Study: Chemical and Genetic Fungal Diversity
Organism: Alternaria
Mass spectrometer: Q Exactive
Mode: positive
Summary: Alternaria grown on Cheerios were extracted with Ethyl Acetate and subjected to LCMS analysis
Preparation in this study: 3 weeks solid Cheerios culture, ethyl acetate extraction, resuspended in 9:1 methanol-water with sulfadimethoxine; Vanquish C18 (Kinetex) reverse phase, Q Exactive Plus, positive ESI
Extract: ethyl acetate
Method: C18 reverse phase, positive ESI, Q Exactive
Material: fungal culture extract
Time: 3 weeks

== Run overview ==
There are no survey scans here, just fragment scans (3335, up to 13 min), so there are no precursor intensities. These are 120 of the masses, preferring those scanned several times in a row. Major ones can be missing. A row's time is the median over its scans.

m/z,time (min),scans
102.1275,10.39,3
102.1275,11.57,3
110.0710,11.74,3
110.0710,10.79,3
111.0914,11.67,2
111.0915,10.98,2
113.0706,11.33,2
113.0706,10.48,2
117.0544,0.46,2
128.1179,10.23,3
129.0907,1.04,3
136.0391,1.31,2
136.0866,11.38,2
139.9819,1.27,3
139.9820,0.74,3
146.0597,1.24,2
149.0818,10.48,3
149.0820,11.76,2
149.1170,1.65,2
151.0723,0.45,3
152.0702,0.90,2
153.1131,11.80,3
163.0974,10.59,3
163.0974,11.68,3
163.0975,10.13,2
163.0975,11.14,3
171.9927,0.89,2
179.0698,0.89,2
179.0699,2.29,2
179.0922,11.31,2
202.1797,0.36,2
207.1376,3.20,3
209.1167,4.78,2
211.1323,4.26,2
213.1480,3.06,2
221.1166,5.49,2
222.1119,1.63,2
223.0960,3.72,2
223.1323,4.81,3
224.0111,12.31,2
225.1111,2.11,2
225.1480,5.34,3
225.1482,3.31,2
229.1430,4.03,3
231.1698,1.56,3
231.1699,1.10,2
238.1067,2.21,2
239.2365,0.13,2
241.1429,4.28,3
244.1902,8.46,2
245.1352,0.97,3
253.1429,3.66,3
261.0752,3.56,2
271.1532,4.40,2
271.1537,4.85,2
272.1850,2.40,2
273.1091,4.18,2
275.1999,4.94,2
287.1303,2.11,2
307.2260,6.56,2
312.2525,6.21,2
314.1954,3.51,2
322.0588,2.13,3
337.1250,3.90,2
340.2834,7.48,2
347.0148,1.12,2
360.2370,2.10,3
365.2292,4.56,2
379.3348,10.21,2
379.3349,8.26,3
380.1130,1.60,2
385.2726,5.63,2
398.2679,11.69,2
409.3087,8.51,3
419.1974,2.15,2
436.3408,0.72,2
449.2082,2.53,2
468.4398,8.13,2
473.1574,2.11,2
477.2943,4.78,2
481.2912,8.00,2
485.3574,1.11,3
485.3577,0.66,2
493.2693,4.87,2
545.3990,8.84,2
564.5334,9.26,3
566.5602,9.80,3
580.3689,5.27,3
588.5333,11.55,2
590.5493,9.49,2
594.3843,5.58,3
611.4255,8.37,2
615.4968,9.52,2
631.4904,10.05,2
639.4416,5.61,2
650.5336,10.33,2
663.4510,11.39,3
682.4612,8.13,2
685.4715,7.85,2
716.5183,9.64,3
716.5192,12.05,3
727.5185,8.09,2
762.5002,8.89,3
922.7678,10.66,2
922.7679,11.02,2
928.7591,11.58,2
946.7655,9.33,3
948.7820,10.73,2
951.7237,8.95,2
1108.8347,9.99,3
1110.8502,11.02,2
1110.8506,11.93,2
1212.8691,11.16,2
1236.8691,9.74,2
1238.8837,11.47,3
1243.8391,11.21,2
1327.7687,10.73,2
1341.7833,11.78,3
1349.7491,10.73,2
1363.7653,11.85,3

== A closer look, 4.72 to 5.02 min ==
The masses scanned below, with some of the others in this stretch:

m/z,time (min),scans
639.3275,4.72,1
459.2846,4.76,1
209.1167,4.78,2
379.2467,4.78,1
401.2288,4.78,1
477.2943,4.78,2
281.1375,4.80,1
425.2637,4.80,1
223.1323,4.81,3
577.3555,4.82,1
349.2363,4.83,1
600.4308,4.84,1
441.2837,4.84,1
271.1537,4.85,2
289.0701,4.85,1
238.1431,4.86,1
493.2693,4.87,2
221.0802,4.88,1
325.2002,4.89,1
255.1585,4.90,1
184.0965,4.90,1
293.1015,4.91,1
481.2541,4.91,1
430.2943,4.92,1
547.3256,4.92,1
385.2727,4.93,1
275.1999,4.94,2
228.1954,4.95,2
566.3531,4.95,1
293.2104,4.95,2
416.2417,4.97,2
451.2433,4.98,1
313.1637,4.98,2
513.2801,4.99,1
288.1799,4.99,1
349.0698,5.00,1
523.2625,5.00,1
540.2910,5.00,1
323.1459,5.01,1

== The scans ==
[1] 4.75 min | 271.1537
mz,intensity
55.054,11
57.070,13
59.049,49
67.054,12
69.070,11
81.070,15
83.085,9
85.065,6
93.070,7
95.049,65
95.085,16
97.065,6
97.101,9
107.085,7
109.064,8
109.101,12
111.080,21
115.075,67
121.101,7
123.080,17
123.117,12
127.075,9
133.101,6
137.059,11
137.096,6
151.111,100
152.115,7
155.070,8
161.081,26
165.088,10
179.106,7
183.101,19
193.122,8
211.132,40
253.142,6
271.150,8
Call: Ion formula C14H23O5+; adduct and structure open.
Annotated peaks: 253.142: C14H21O4+ (H2O lost) | 211.132: C12H19O3+ (C2H4O2 lost) | 193.122: C12H17O2+ (C2H6O3 lost) | 183.101: C10H15O3+ (C4H8O2 lost) | 179.106: C11H15O2+ (C3H8O3 lost) | 161.081: C7H13O4+ | 155.070: C8H11O3+ | 151.111: C10H15O+ | 137.096: C9H13O+ | 137.059: C8H9O2+ | 133.101: C10H13+ | 127.075: C7H11O2+ | 123.117: C9H15+ | 123.080: C8H11O+ | 121.101: C9H13+ | 115.075: C6H11O2+ | 111.080: C7H11O+ | 109.101: C8H13+ | 109.064: C7H9O+ | 107.085: C8H11+ | 97.101: C7H13+ | 97.065: C6H9O+ | 95.085: C7H11+ | 95.049: C6H7O+ | 93.070: C7H9+ | 85.065: C5H9O+ | 83.085: C6H11+ | 81.070: C6H9+ | 69.070: C5H9+ | 67.054: C5H7+ | 59.049: C3H7O+ | 57.070: C4H9+ | 55.054: C4H7+

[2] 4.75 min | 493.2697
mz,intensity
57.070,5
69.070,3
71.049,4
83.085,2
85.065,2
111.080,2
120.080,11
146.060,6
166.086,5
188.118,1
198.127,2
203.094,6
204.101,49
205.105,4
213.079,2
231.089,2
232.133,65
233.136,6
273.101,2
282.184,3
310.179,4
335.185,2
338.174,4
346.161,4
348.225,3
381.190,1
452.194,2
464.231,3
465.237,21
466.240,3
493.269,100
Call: Ion C29H37N2O5+, likely [M+H]+ of C29H36N2O5; structure open.
Annotated peaks: 493.269: C29H37N2O5+ (precursor) | 465.237: C27H33N2O5+ (C2H4 lost) | 338.174: C21H24NO3+ | 310.179: C20H24NO2+ | 282.184: C19H24NO+ | 232.133: C14H18NO2+ | 204.101: C12H14NO2+ | 166.086: C9H12NO2+ | 146.060: C9H8NO+ | 120.080: C8H10N+ | 71.049: C4H7O+ | 69.070: C5H9+ | 57.070: C4H9+

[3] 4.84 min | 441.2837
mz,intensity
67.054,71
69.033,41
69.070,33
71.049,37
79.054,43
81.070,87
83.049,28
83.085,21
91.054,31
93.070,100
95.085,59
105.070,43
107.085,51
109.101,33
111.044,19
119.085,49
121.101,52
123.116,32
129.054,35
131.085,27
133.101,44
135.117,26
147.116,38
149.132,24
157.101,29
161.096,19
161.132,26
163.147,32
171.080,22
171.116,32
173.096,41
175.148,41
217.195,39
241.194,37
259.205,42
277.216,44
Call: Ion C24H41O7+, likely [M+H]+ of C24H40O7; structure open.
Annotated peaks: 277.216: C18H29O2+ | 259.205: C18H27O+ | 241.194: C18H25+ | 217.195: C16H25+ | 175.148: C13H19+ | 173.096: C12H13O+ | 171.116: C13H15+ | 171.080: C12H11O+ | 163.147: C12H19+ | 161.132: C12H17+ | 161.096: C11H13O+ | 157.101: C12H13+ | 149.132: C11H17+ | 147.116: C11H15+ | 135.117: C10H15+ | 133.101: C10H13+ | 131.085: C10H11+ | 129.054: C6H9O3+ | 123.116: C9H15+ | 121.101: C9H13+ | 119.085: C9H11+ | 111.044: C6H7O2+ | 109.101: C8H13+ | 107.085: C8H11+ | 105.070: C8H9+ | 95.085: C7H11+ | 93.070: C7H9+ | 91.054: C7H7+ | 83.085: C6H11+ | 83.049: C5H7O+ | 81.070: C6H9+ | 79.054: C6H7+ | 71.049: C4H7O+ | 69.070: C5H9+ | 69.033: C4H5O+ | 67.054: C5H7+

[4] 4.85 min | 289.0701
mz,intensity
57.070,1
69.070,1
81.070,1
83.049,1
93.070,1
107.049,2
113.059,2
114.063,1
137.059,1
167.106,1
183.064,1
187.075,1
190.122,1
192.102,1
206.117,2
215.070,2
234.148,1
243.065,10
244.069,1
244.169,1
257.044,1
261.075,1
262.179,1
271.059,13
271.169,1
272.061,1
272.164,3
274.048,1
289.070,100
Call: Ion C15H13O6+, likely [M+H]+ of C15H12O6; structure open.
Annotated peaks: 289.070: C15H13O6+ (precursor) | 271.059: C15H11O5+ (H2O lost) | 261.075: C14H13O5+ (CO lost) | 257.044: C14H9O5+ (CH4O lost) | 243.065: C14H11O4+ (CH2O2 lost) | 215.070: C13H11O3+ (C2H2O3 lost) | 137.059: C8H9O2+ | 107.049: C7H7O+ | 93.070: C7H9+ | 83.049: C5H7O+

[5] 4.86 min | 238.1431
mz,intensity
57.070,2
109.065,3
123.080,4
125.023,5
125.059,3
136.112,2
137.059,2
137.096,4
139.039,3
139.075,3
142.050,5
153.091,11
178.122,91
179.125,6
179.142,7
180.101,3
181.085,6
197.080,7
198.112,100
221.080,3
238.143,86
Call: Ion formula C13H20NO3+; adduct and structure open.
Annotated peaks: 238.143: C13H20NO3+ (precursor) | 198.112: C10H16NO3+ (C3H4 lost) | 181.085: C10H13O3+ (C3H7N lost) | 179.142: C12H19O+ (CHNO2 lost) | 178.122: C11H16NO+ (C2H4O2 lost) | 153.091: C9H13O2+ (C4H7NO lost) | 142.050: C6H8NO3+ (C7H12 lost) | 125.023: C6H5O3+

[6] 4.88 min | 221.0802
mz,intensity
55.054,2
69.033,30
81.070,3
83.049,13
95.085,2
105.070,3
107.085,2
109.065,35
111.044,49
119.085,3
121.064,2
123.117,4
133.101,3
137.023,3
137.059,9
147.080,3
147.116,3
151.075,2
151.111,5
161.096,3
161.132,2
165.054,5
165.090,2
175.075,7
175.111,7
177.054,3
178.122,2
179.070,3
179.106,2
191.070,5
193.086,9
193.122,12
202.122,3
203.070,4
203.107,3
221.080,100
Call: Ion formula C12H13O4+; adduct and structure open.
Annotated peaks: 221.080: C12H13O4+ (precursor) | 203.070: C12H11O3+ (H2O lost) | 193.086: C11H13O3+ (CO lost) | 191.070: C11H11O3+ (CH2O lost) | 179.070: C10H11O3+ (C2H2O lost) | 177.054: C10H9O3+ (C2H4O lost) | 175.075: C11H11O2+ (CH2O2 lost) | 165.090: C10H13O2+ (C2O2 lost) | 165.054: C9H9O3+ (C3H4O lost) | 151.075: C9H11O2+ (C3H2O2 lost) | 147.080: C10H11O+ (C2H2O3 lost) | 137.059: C8H9O2+ (C4H4O2 lost) | 137.023: C7H5O3+ (C5H8O lost) | 133.101: C10H13+ (C2O4 lost) | 121.064: C8H9O+ | 119.085: C9H11+ | 111.044: C6H7O2+ | 109.065: C7H9O+ | 107.085: C8H11+ | 105.070: C8H9+ | 83.049: C5H7O+ | 81.070: C6H9+ | 69.033: C4H5O+ | 55.054: C4H7+

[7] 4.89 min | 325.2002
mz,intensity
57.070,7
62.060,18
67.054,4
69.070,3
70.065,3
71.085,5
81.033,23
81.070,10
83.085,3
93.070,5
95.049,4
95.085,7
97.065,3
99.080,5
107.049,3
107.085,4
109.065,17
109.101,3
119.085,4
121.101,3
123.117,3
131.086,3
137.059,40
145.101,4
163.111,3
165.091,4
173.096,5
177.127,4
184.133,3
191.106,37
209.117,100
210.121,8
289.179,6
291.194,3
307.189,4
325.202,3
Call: Ion formula C18H29O5+; adduct and structure open.
Annotated peaks: 325.202: C18H29O5+ (precursor) | 289.179: C18H25O3+ (2 H2O lost) | 209.117: C12H17O3+ | 191.106: C12H15O2+ | 173.096: C12H13O+ | 145.101: C11H13+ | 137.059: C8H9O2+ | 119.085: C9H11+ | 109.065: C7H9O+ | 99.080: C6H11O+ | 95.085: C7H11+ | 93.070: C7H9+ | 81.070: C6H9+ | 81.033: C5H5O+ | 71.085: C5H11+ | 67.054: C5H7+ | 57.070: C4H9+

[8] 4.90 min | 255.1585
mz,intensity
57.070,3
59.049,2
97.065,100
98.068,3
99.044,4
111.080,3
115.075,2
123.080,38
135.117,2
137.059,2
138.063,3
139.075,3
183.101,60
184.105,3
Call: Ion formula probably C14H23O4+.
Annotated peaks: 183.101: C10H15O3+ (C4H8O lost) | 123.080: C8H11O+ | 99.044: C5H7O2+ | 97.065: C6H9O+

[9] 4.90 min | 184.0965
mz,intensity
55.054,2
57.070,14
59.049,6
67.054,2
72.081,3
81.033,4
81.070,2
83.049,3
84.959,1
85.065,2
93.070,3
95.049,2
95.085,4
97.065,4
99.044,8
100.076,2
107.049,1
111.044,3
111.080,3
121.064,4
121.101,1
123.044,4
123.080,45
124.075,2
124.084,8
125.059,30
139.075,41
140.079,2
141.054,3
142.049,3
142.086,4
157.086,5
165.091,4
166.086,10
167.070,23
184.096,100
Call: Ion C9H14NO3+, likely [M+H]+ of C9H13NO3; structure open.
Possible structures for C9H13NO3 [M+H]+ (probability): 19% 3-Aipta, CC(=O)C1=C(O)C(C(C)C)NC1=O | 81% something else
Annotated peaks: 184.096: C9H14NO3+ (precursor) | 167.070: C9H11O3+ (NH3 lost) | 166.086: C9H12NO2+ (H2O lost) | 157.086: C8H13O3+ (HCN lost) | 142.086: C7H12NO2+ (C2H2O lost) | 142.049: C6H8NO3+ (C3H6 lost) | 141.054: C7H9O3+ (C2H5N lost) | 139.075: C8H11O2+ (CH3NO lost) | 125.059: C7H9O2+ (C2H5NO lost) | 124.075: C7H10NO+ (C2H4O2 lost) | 123.080: C8H11O+ (CH3NO2 lost) | 123.044: C7H7O2+ (C2H7NO lost) | 121.064: C8H9O+ (CH5NO2 lost) | 111.080: C7H11O+ (C2H3NO2 lost) | 111.044: C6H7O2+ (C3H7NO lost) | 99.044: C5H7O2+ (C4H7NO lost) | 97.065: C6H9O+ (C3H5NO2 lost) | 95.085: C7H11+ (C2H3NO3 lost) | 93.070: C7H9+ (C2H5NO3 lost) | 85.065: C5H9O+ (C4H5NO2 lost) | 83.049: C5H7O+ | 81.070: C6H9+ | 81.033: C5H5O+ | 72.081: C4H10N+ | 67.054: C5H7+ | 59.049: C3H7O+ | 57.070: C4H9+ | 55.054: C4H7+

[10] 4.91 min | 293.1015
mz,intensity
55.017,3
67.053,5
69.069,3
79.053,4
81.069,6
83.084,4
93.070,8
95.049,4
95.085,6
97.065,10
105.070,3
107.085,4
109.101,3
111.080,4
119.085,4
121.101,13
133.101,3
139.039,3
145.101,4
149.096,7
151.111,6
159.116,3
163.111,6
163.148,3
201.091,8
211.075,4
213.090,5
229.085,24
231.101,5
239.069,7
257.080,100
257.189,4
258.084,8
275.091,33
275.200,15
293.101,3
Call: C15H16O6, [M+H]+: Altenuene or an isomer (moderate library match). C1=C2c3cc(OC)cc(O)c3C(=O)OC2(C)CC(O)C1O. Belongs to Organoheterocyclic compounds > Benzopyrans.
Annotated peaks: 293.101: C15H17O6+ (precursor) | 275.091: C15H15O5+ (H2O lost) | 257.080: C15H13O4+ (2 H2O lost) | 239.069: C15H11O3+ (3 H2O lost) | 231.101: C14H15O3+ (CH2O3 lost) | 229.085: C14H13O3+ (CH2O2 + H2O lost) | 213.090: C14H13O2+ (CH4O4 lost) | 211.075: C14H11O2+ | 201.091: C13H13O2+ (C2H4O4 lost)

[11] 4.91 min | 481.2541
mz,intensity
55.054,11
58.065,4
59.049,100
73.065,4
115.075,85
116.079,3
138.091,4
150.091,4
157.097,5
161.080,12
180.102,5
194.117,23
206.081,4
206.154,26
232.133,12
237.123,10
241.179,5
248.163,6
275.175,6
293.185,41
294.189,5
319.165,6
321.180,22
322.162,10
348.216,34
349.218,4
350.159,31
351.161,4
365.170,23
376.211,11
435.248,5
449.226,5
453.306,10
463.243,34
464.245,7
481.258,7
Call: Ranked ion formulas (unconfirmed): C24H37N2O8+ 0.66. Top candidate: [M+H]+ of C24H36N2O8. If C24H37N2O8+: assigned product ions: 463.243 C24H35N2O7+, 449.226 C23H33N2O7+, 435.248 C23H35N2O6+, 376.211 C21H30NO5+, 365.170 C18H25N2O6+, 350.159 C18H24NO6+, 348.216 C20H30NO4+, 321.180 C17H25N2O4+, 319.165 C17H23N2O4+, 293.185 C16H25N2O3+, 275.175 C16H23N2O2+, 248.163 C15H22NO2+, 241.179 C14H25O3+, 237.123 C12H17N2O3+, 232.133 C14H18NO2+, 206.154 C13H20NO+, 206.081 C11H12NO3+, 194.117 C11H16NO2+, 180.102 C10H14NO2+, 161.080 C7H13O4+, 157.097 C7H13N2O2+, 115.075 C6H11O2+, 59.049 C3H7O+, 55.054 C4H7+. Precursor loses H2O to 463.243.

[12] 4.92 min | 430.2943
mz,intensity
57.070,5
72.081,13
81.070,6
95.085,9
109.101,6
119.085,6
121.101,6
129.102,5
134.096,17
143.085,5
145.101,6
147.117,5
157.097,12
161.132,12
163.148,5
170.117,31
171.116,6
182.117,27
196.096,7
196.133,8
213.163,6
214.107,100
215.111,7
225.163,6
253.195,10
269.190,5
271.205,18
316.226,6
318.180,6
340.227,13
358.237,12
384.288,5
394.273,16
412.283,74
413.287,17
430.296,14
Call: Level 3: C26H39NO4 | [M+H]+ | O=C(c1c(O)c(C(C)CC)n(C)c1O)C1C2C(C)CC(C)CC2C=CC1C1(C)OC1C or isomer.
Annotated peaks: 430.296: C26H40NO4+ (precursor) | 412.283: C26H38NO3+ (H2O lost) | 394.273: C26H36NO2+ (2 H2O lost) | 384.288: C25H38NO2+ (CH2O2 lost) | 358.237: C22H32NO3+ (C4H8O lost) | 340.227: C22H30NO2+ (C4H10O2 lost) | 316.226: C20H30NO2+ | 225.163: C17H21+ | 214.107: C10H16NO4+ | 213.163: C16H21+ | 196.133: C11H18NO2+ | 196.096: C10H14NO3+ | 182.117: C10H16NO2+ | 171.116: C13H15+ | 170.117: C9H16NO2+ | 163.148: C12H19+ | 161.132: C12H17+ | 147.117: C11H15+ | 145.101: C11H13+ | 143.085: C11H11+ | 121.101: C9H13+ | 119.085: C9H11+ | 109.101: C8H13+ | 95.085: C7H11+ | 81.070: C6H9+ | 57.070: C4H9+

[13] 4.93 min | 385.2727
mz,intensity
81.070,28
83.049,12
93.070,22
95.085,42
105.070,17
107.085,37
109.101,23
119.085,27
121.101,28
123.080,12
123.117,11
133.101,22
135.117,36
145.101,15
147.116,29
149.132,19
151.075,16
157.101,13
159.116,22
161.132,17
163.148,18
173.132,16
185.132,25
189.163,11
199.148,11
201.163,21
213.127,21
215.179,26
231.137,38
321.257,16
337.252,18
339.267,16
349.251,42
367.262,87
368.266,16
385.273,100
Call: Ion formula C25H37O3+; adduct and structure open.
Annotated peaks: 385.273: C25H37O3+ (precursor) | 367.262: C25H35O2+ (H2O lost) | 349.251: C25H33O+ (2 H2O lost) | 339.267: C24H35O+ (CH2O2 lost) | 337.252: C24H33O+ (CH4O2 lost) | 321.257: C24H33+ (CH2O2 + H2O lost) | 231.137: C15H19O2+ | 215.179: C16H23+ | 213.127: C15H17O+ | 201.163: C15H21+ | 199.148: C15H19+ | 189.163: C14H21+ | 185.132: C14H17+ | 173.132: C13H17+ | 163.148: C12H19+ | 161.132: C12H17+ | 159.116: C12H15+ | 157.101: C12H13+ | 151.075: C9H11O2+ | 149.132: C11H17+ | 147.116: C11H15+ | 145.101: C11H13+ | 135.117: C10H15+ | 133.101: C10H13+ | 123.117: C9H15+ | 123.080: C8H11O+ | 121.101: C9H13+ | 119.085: C9H11+ | 109.101: C8H13+ | 107.085: C8H11+ | 105.070: C8H9+ | 95.085: C7H11+ | 93.070: C7H9+ | 83.049: C5H7O+ | 81.070: C6H9+

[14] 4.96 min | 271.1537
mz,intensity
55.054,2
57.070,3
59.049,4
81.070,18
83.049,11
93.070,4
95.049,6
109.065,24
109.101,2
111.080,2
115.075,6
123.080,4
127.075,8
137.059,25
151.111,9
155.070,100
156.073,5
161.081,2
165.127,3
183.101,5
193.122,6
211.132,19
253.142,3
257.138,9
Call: Ion C14H23O5+, likely [M+H]+ of C14H22O5; structure open.
Possible structures for C14H22O5 [M+H]+ (probability): 21% CCC(C)(C(=O)CC1C(=O)OC(C)C1C)C(=O)OC | 79% something else
Annotated peaks: 257.138: C13H21O5+ (CH2 lost) | 211.132: C12H19O3+ (C2H4O2 lost) | 193.122: C12H17O2+ (C2H6O3 lost) | 183.101: C10H15O3+ (C4H8O2 lost) | 155.070: C8H11O3+ | 151.111: C10H15O+ | 137.059: C8H9O2+ | 127.075: C7H11O2+ | 115.075: C6H11O2+ | 109.065: C7H9O+ | 95.049: C6H7O+ | 83.049: C5H7O+ | 81.070: C6H9+ | 59.049: C3H7O+

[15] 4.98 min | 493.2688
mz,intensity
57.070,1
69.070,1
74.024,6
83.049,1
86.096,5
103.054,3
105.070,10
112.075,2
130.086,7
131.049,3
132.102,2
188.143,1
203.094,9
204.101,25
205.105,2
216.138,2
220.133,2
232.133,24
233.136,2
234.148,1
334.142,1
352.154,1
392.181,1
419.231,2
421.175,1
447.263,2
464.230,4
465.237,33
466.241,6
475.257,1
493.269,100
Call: Ion formula C29H37N2O5+; adduct and structure open.
Annotated peaks: 493.269: C29H37N2O5+ (precursor) | 465.237: C27H33N2O5+ (C2H4 lost) | 464.230: C27H32N2O5+• | 447.263: C28H35N2O3+ (CH2O2 lost) | 419.231: C26H31N2O3+ (C3H6O2 lost) | 232.133: C14H18NO2+ | 220.133: C13H18NO2+ | 216.138: C14H18NO+ | 204.101: C12H14NO2+ | 203.094: C12H13NO2+• | 132.102: C6H14NO2+ | 131.049: C9H7O+ | 130.086: C6H12NO2+ | 112.075: C6H10NO+ | 105.070: C8H9+ | 103.054: C8H7+ | 86.096: C5H12N+ | 74.024: C2H4NO2+ | 69.070: C5H9+

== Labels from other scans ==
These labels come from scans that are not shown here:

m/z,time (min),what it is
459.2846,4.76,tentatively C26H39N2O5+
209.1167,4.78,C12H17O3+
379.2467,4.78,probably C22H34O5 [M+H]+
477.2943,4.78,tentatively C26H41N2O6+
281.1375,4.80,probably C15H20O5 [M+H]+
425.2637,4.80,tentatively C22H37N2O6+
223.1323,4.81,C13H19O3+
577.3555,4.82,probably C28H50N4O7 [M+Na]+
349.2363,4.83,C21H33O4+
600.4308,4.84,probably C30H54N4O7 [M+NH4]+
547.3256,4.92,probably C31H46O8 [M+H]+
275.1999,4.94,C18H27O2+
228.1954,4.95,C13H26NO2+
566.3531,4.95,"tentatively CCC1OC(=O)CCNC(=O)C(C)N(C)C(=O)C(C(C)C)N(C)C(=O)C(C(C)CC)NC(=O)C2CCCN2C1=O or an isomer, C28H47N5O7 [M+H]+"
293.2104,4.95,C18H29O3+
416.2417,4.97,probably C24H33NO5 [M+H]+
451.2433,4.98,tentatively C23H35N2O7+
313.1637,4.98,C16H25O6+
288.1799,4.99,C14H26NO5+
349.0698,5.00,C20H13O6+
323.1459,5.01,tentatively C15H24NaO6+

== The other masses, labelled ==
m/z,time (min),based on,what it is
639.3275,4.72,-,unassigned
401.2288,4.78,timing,probably [M+Na]+ of the molecule that gives 379.2467 (C22H34O5)
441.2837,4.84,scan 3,probably C24H40O7 [M+H]+
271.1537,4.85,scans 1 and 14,probably C14H22O5 [M+H]+
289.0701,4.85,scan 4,probably C15H12O6 [M+H]+
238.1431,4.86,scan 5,C13H20NO3+
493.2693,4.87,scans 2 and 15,probably C29H36N2O5 [M+H]+
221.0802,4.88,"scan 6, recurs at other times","C12H13O4+ (perhaps background, or a peak's tail)"
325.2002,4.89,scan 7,C18H29O5+
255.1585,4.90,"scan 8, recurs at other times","tentatively C14H23O4+ (perhaps background, or a peak's tail)"
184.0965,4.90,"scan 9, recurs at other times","probably C9H13NO3 [M+H]+ (perhaps background, or a peak's tail)"
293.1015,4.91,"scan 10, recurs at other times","tentatively Altenuene or an isomer, C15H16O6 [M+H]+ (perhaps background, or a peak's tail)"
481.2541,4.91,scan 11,unassigned
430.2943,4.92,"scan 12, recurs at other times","tentatively CCC(C)c1c(O)c(C(=O)C2C3C(C)CC(C)CC3C=CC2C2(C)OC2C)c(O)n1C or an isomer, C26H39NO4 [M+H]+ (perhaps background, or a peak's tail)"
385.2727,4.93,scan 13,C25H37O3+
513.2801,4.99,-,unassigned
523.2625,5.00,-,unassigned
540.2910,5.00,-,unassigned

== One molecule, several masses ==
- At 4.78 min, 2 masses probably come from one molecule, C22H34O5: 379.2467 [M+H]+ and 401.2288 [M+Na]+.